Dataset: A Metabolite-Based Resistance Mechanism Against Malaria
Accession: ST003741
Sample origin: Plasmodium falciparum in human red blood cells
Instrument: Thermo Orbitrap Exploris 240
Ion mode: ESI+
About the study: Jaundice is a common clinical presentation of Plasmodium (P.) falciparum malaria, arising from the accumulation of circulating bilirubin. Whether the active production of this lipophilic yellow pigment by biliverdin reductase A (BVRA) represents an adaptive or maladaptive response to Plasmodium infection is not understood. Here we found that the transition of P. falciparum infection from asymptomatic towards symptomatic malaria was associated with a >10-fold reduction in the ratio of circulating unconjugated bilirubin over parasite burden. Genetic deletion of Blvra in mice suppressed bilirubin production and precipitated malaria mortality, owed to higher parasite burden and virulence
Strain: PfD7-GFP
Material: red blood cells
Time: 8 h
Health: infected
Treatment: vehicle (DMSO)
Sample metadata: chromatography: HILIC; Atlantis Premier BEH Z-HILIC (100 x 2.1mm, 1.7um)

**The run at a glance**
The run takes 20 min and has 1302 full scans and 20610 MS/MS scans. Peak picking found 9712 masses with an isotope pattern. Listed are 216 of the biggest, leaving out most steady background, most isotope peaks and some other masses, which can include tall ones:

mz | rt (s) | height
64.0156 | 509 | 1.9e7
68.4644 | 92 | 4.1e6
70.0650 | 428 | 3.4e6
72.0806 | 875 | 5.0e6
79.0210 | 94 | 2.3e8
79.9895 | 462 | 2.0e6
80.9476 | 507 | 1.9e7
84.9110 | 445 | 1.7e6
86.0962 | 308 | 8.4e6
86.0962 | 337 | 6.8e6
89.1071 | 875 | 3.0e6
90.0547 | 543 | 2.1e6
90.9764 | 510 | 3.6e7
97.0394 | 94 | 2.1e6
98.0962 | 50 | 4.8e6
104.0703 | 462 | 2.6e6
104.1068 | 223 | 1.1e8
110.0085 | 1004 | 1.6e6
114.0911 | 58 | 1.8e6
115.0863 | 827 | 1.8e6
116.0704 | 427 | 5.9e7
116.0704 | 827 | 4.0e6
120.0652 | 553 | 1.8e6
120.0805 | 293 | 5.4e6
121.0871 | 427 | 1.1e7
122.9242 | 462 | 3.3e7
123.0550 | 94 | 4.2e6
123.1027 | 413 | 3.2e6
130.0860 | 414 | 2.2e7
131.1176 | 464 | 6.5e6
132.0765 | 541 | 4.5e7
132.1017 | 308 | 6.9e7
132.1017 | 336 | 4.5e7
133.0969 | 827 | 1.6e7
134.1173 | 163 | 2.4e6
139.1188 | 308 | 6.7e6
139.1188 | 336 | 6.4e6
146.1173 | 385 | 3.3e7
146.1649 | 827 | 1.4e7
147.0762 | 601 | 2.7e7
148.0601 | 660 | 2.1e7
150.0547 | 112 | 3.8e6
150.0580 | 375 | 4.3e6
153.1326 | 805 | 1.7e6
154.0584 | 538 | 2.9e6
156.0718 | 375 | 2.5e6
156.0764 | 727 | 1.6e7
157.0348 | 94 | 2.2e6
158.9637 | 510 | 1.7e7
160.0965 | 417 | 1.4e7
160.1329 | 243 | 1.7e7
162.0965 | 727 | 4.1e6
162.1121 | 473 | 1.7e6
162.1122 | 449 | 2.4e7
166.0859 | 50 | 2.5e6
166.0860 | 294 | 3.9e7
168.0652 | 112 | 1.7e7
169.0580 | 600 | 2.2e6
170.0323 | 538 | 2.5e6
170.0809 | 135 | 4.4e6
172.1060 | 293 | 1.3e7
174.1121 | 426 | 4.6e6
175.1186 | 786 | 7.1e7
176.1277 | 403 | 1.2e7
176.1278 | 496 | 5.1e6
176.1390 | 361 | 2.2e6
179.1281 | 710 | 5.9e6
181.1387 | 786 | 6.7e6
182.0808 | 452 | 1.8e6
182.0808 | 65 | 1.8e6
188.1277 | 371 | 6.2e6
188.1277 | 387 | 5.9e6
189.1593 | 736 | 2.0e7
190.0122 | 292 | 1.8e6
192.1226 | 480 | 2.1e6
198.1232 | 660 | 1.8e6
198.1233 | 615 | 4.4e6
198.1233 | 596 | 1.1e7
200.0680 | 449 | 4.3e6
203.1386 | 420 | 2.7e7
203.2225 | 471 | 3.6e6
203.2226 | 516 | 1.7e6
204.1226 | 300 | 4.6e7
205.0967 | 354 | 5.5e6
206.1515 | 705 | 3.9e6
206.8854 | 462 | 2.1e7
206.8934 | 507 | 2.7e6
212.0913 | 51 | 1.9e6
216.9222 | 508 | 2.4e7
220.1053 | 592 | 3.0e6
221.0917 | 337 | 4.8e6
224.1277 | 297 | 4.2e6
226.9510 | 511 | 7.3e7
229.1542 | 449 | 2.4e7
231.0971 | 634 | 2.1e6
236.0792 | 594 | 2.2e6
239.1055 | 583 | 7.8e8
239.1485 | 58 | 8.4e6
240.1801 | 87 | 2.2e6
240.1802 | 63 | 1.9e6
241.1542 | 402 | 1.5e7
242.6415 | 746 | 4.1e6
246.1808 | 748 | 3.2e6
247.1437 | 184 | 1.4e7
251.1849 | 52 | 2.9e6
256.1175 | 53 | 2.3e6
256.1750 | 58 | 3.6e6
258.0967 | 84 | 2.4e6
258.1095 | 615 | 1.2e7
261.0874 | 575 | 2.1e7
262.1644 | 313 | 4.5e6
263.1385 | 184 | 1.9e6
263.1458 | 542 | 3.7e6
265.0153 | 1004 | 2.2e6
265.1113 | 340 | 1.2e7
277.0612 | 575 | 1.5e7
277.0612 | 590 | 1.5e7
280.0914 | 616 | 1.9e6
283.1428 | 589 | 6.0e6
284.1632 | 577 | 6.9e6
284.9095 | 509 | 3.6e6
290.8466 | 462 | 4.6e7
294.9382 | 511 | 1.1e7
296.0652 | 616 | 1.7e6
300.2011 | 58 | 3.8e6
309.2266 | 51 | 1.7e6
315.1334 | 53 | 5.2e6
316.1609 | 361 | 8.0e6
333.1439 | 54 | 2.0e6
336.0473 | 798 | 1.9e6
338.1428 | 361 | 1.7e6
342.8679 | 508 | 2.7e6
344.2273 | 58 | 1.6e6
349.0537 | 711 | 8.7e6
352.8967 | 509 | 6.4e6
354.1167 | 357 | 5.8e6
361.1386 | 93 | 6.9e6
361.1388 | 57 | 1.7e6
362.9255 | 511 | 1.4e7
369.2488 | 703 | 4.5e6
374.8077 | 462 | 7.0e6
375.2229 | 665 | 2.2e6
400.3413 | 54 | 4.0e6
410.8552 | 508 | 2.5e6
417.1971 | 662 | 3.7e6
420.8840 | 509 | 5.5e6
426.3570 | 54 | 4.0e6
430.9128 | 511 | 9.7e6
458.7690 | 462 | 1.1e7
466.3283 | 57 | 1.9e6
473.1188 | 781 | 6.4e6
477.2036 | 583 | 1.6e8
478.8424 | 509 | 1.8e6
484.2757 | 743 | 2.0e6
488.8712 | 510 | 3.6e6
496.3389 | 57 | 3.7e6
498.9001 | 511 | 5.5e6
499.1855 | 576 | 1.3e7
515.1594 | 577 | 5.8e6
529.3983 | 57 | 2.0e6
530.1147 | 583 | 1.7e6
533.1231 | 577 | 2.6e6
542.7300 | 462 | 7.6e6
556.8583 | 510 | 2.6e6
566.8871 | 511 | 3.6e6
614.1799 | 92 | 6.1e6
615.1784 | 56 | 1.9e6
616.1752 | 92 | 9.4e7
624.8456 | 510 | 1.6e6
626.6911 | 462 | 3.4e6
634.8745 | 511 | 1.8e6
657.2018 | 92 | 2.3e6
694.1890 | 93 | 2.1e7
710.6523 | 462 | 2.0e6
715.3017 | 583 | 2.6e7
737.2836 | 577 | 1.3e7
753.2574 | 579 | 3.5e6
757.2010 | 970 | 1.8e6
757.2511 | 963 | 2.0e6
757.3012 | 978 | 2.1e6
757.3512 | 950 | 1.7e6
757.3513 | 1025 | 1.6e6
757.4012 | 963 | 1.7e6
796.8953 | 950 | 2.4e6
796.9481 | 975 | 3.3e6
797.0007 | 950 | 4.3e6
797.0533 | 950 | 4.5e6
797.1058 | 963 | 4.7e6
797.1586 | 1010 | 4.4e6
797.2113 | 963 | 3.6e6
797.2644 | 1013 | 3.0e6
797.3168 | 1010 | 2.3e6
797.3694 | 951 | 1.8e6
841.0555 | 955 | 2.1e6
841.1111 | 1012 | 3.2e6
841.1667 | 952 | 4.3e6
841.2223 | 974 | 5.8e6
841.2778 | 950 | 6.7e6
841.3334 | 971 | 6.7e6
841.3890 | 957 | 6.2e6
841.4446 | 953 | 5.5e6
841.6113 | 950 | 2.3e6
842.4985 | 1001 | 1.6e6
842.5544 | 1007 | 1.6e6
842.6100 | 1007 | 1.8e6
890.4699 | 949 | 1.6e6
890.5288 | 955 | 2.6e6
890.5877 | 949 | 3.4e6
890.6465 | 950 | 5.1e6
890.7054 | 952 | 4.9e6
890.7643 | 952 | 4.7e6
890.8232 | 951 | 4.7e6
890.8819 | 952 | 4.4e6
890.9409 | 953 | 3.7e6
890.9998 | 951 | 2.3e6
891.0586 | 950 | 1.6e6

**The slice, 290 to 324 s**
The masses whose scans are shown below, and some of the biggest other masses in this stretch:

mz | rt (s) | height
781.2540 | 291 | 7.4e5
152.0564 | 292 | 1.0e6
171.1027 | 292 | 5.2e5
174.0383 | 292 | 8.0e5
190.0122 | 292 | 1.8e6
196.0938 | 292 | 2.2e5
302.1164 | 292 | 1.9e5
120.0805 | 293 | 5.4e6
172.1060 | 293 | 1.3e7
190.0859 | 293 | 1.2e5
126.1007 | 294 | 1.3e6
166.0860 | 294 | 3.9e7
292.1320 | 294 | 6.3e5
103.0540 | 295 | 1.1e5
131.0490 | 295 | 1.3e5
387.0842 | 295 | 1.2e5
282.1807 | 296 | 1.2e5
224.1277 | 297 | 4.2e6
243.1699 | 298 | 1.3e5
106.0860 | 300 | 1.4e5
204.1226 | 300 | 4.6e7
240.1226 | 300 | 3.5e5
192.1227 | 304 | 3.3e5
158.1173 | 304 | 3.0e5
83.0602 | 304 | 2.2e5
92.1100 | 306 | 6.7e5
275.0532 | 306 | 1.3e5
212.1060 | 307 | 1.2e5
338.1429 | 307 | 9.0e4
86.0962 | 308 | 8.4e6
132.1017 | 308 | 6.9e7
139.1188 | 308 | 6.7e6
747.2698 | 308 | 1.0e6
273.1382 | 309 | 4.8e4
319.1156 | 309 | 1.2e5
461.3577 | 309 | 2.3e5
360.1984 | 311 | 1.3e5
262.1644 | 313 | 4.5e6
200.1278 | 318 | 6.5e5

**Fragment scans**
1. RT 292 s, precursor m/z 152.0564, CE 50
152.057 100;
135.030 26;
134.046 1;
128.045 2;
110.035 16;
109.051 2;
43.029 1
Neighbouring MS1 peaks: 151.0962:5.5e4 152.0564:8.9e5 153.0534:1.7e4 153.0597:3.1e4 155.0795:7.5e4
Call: Neutral formula C5H5N5O ([M+H]+); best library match guanine, SMILES Nc1nc(O)c2[nH]cnc2n1. Belongs to Organoheterocyclic compounds > Imidazopyrimidines.
Fragment ions: 109.051 C4H5N4+ loss of HNCO; 110.035 C4H4N3O+ loss of CH2N2; 134.046 C5H4N5+ loss of H2O; 135.030 C5H3N4O+ loss of NH3; 152.057 C5H6N5O+ precursor

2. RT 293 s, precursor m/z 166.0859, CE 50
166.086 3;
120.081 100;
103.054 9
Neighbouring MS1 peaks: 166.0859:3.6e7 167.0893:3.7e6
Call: Level 2: Phenylalanine | C9H11NO2 | [M+H]+ | NC(Cc1ccccc1)C(=O)O. Belongs to Organic acids and derivatives > Carboxylic acids and derivatives.
Fragment ions: 103.054 C8H7+ loss of CH5NO2; 120.081 C8H10N+ loss of CH2O2; 166.086 C9H12NO2+ precursor

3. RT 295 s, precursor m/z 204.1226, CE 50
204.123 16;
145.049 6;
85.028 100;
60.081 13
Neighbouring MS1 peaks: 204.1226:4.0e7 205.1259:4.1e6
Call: Acetylcarnitine, C9H17NO4, [M+H]+, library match (level 2). SMILES CC(=O)OC(CC(=O)[O-])C[N+](C)(C)C. Belongs to Lipids and lipid-like molecules / Fatty Acyls.
Fragment ions: 60.081 C3H10N+ protonated trimethylamine; 85.028 C4H5O2+ acylcarnitine marker; 145.049 C6H9O4+ loss of C3H9N; 204.123 C9H18NO4+ precursor

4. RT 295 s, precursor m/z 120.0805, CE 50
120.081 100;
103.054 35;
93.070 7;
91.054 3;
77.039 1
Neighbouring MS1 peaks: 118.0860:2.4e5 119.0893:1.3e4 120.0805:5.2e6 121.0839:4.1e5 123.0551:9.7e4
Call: Appears at about the same time as scan 2, whose fragments include this mass, so it may be a piece broken off in the ion source. From this scan alone: Ion formula C8H10N+; adduct and structure open. Possibly formed in the source. (p = 1.00).
Fragment ions: 91.054 C7H7+ loss of CH3N; 93.070 C7H9+ loss of HCN; 103.054 C8H7+ loss of NH3; 120.081 C8H10N+ precursor

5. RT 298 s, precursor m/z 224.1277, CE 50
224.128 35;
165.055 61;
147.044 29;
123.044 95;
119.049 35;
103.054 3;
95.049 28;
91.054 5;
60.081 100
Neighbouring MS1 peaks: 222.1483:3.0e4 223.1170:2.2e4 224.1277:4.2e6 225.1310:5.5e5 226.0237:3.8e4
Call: Ion formula C12H18NO3+; adduct and structure open. (p = 1.00). Likely class: Carboxylic acids and derivatives.
Fragment ions: 60.081 C3H10N+ loss of C9H8O3; 91.054 C7H7+ loss of C5H11NO3; 95.049 C6H7O+ loss of C6H11NO2; 119.049 C8H7O+ loss of C4H11NO2; 123.044 C7H7O2+ loss of C5H11NO; 147.044 C9H7O2+; 165.055 C9H9O3+ loss of C3H9N; 224.128 C12H18NO3+ precursor

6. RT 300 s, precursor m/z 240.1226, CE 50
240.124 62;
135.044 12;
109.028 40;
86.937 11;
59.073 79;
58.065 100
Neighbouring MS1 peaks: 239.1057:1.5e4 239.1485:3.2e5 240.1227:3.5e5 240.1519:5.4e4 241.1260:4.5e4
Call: Ion formula C12H18NO4+; adduct and structure open. (p = 0.98).
Fragment ions: 58.065 C3H8N+ loss of C9H10O4; 109.028 C6H5O2+ loss of C6H13NO2; 135.044 C8H7O2+ loss of C4H11NO2; 240.124 C12H18NO4+ precursor

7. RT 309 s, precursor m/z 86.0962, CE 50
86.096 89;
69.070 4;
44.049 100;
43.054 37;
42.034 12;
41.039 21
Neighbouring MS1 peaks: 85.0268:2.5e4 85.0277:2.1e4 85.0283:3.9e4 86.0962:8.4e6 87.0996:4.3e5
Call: Ion formula C5H12N+; adduct and structure open. Possibly formed in the source. (p = 1.00).
Fragment ions: 41.039 C3H5+ loss of C2H7N; 42.034 C2H4N+ loss of C3H8; 43.054 C3H7+ loss of C2H5N; 44.049 C2H6N+ loss of C3H6; 86.096 C5H12N+ precursor

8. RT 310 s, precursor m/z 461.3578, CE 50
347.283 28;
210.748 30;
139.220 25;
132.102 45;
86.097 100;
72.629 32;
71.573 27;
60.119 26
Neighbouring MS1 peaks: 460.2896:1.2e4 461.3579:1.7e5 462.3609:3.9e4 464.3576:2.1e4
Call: Best ion formula, uncertain: C24H49N2O6+.

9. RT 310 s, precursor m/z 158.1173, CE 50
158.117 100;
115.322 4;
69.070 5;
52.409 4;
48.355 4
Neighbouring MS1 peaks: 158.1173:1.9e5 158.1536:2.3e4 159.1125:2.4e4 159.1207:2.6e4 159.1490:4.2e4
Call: Ion formula C8H16NO2+; adduct and structure open. A better scan would help confirm this.

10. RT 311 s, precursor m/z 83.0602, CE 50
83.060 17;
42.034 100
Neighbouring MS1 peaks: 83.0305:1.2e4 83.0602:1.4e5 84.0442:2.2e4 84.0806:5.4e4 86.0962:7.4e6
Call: Ion formula C4H7N2+; adduct and structure open. A better scan would help confirm this. (p = 0.98).
Fragment ions: 42.034 C2H4N+ loss of C2H3N; 83.060 C4H7N2+ precursor

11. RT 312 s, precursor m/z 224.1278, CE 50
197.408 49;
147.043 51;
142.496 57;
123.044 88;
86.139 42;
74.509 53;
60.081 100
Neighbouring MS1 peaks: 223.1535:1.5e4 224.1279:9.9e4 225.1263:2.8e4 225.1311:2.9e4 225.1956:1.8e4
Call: Best ion formula, uncertain: C12H18NO3+. (p = 0.83).
Fragment ions: 60.081 C3H10N+ loss of C9H8O3; 123.044 C7H7O2+ loss of C5H11NO; 147.043 C9H7O2+

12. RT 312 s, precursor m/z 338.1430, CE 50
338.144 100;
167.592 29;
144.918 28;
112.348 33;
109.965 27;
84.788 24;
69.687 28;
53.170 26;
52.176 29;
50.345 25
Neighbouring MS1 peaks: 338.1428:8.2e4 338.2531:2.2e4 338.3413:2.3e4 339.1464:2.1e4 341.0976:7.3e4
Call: Ion formula C12H21N5NaO5+; adduct and structure open. This ion alone may not settle the call. Much of the strong signal is not assigned to this ion.

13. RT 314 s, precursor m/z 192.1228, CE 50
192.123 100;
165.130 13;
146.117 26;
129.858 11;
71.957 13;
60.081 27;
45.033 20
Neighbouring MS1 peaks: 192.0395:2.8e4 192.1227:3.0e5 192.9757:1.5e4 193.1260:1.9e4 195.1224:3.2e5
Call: Ion formula C8H18NO4+; adduct and structure open. (p = 0.99).
Fragment ions: 45.033 C2H5O+ loss of C6H13NO3; 60.081 C3H10N+ loss of C5H8O4; 146.117 C7H16NO2+ loss of CH2O2; 192.123 C8H18NO4+ precursor

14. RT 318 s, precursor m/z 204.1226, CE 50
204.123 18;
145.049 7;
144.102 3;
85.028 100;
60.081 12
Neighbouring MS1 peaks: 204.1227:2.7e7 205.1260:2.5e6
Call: Ion formula C9H18NO4+; adduct and structure open. (p = 1.00). Likely class: Carboxylic acids and derivatives.
Fragment ions: 60.081 C3H10N+ loss of C6H8O4; 85.028 C4H5O2+ loss of C5H13NO2; 145.049 C6H9O4+ loss of C3H9N; 204.123 C9H18NO4+ precursor

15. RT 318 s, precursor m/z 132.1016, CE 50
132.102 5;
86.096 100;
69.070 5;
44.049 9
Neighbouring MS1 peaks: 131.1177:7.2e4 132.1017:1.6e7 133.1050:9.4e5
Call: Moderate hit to Leucine, CC(C)CC(N)C(=O)O; C6H13NO2 as [M+H]+. The formula is firmer than the structure. The isomer Norleucine (CCCCC(N)C(=O)O) fits about as well. Compound class: Organic acids and derivatives > Carboxylic acids and derivatives.
Fragment ions: 44.049 C2H6N+ loss of C4H8O2; 69.070 C5H9+ loss of CH5NO2; 86.096 C5H12N+ loss of CH2O2; 132.102 C6H14NO2+ precursor

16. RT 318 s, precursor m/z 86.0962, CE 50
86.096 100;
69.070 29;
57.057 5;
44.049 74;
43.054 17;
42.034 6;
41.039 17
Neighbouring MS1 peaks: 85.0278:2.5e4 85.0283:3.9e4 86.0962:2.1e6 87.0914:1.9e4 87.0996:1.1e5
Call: Comes out with scan 15, whose fragments include this mass, so it may be a piece broken off in the ion source. From this scan alone: Ion formula C5H12N+; adduct and structure open. Possibly formed in the source. (p = 1.00).
Fragment ions: 41.039 C3H5+ loss of C2H7N; 42.034 C2H4N+ loss of C3H8; 43.054 C3H7+ loss of C2H5N; 44.049 C2H6N+ loss of C3H6; 69.070 C5H9+ loss of NH3; 86.096 C5H12N+ precursor

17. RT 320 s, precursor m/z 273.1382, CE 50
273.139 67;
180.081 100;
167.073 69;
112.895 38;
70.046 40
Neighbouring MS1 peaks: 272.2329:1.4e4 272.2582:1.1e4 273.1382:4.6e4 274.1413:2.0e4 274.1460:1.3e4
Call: Best ion formula, uncertain: C19H17N2+. (p = 0.71).
Structure candidates for C19H16N2 [M+H]+, most likely first: N,N'-diphenylbenzenecarboximidamide, c1ccc(N=C(Nc2ccccc2)c2ccccc2)cc1 28%; N-(benzhydrylideneamino)aniline, c1ccc(NN=C(c2ccccc2)c2ccccc2)cc1 5%; not listed 67%
Fragment ions: 167.073 C12H9N+•; 180.081 C13H10N+ loss of C6H7N; 273.139 C19H17N2+ precursor

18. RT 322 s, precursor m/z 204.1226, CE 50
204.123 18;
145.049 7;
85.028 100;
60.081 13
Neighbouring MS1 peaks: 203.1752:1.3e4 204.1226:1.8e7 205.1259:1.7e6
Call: Neutral formula C9H17NO4 ([M+H]+); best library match Acetylcarnitine, SMILES CC(=O)OC(CC(=O)[O-])C[N+](C)(C)C. In shorthand, CAR 2:0. Compound class: Lipids and lipid-like molecules > Fatty Acyls.
Fragment ions: 60.081 C3H10N+ protonated trimethylamine; 85.028 C4H5O2+ acylcarnitine marker; 145.049 C6H9O4+ loss of C3H9N; 204.123 C9H18NO4+ precursor

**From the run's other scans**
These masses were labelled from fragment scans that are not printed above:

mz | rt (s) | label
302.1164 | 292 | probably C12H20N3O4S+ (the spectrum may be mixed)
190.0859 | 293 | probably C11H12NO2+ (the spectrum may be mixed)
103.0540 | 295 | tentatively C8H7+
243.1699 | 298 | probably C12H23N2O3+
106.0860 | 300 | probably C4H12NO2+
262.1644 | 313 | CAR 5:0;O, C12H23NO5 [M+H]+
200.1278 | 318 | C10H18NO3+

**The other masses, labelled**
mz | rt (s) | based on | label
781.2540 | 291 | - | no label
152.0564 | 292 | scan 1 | putatively guanine, C5H5N5O [M+H]+
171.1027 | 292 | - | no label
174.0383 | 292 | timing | probably [M+Na]+ of the molecule that gives 152.0564 (putatively guanine)
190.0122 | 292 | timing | probably [M+K]+ of the molecule that gives 152.0564 (putatively guanine)
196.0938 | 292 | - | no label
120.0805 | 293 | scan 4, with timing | C8H10N+, probably an in-source fragment of the molecule that gives 166.0860 (putatively Phenylalanine)
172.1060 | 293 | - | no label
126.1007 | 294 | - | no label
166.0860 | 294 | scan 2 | putatively Phenylalanine, C9H11NO2 [M+H]+
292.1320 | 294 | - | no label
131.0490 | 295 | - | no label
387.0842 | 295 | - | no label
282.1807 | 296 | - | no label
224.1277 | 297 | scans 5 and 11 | C12H18NO3+
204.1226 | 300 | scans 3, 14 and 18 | putatively Acetylcarnitine, C9H17NO4 [M+H]+
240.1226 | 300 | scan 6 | C12H18NO4+
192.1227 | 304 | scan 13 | C8H18NO4+
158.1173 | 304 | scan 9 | probably C8H16NO2+
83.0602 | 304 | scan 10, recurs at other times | probably C4H7N2+ (perhaps background, or a peak's tail)
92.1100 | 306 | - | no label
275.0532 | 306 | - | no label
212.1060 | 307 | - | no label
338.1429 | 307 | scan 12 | probably C12H21N5NaO5+ (the spectrum may be mixed)
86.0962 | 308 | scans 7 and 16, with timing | C5H12N+, probably an in-source fragment of the molecule that gives 132.1017 (tentatively Leucine or an isomer)
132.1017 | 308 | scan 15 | tentatively Leucine or an isomer, C6H13NO2 [M+H]+
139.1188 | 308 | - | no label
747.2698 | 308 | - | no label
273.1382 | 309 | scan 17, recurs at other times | tentatively C19H17N2+ (perhaps background, or a peak's tail)
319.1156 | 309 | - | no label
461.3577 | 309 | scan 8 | tentatively C24H49N2O6+
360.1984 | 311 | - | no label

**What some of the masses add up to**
- At 292 s, 3 masses probably come from one molecule, putatively guanine (C5H5N5O): 152.0564 [M+H]+, 174.0383 [M+Na]+ and 190.0122 [M+K]+.
- At 294 s, 2 masses probably come from one molecule, putatively Phenylalanine (C9H11NO2): 166.0860 [M+H]+ and 120.0805 fragment.
- At 308 s, 2 masses probably come from one molecule, tentatively Leucine or an isomer (C6H13NO2): 132.1017 [M+H]+ and 86.0962 fragment.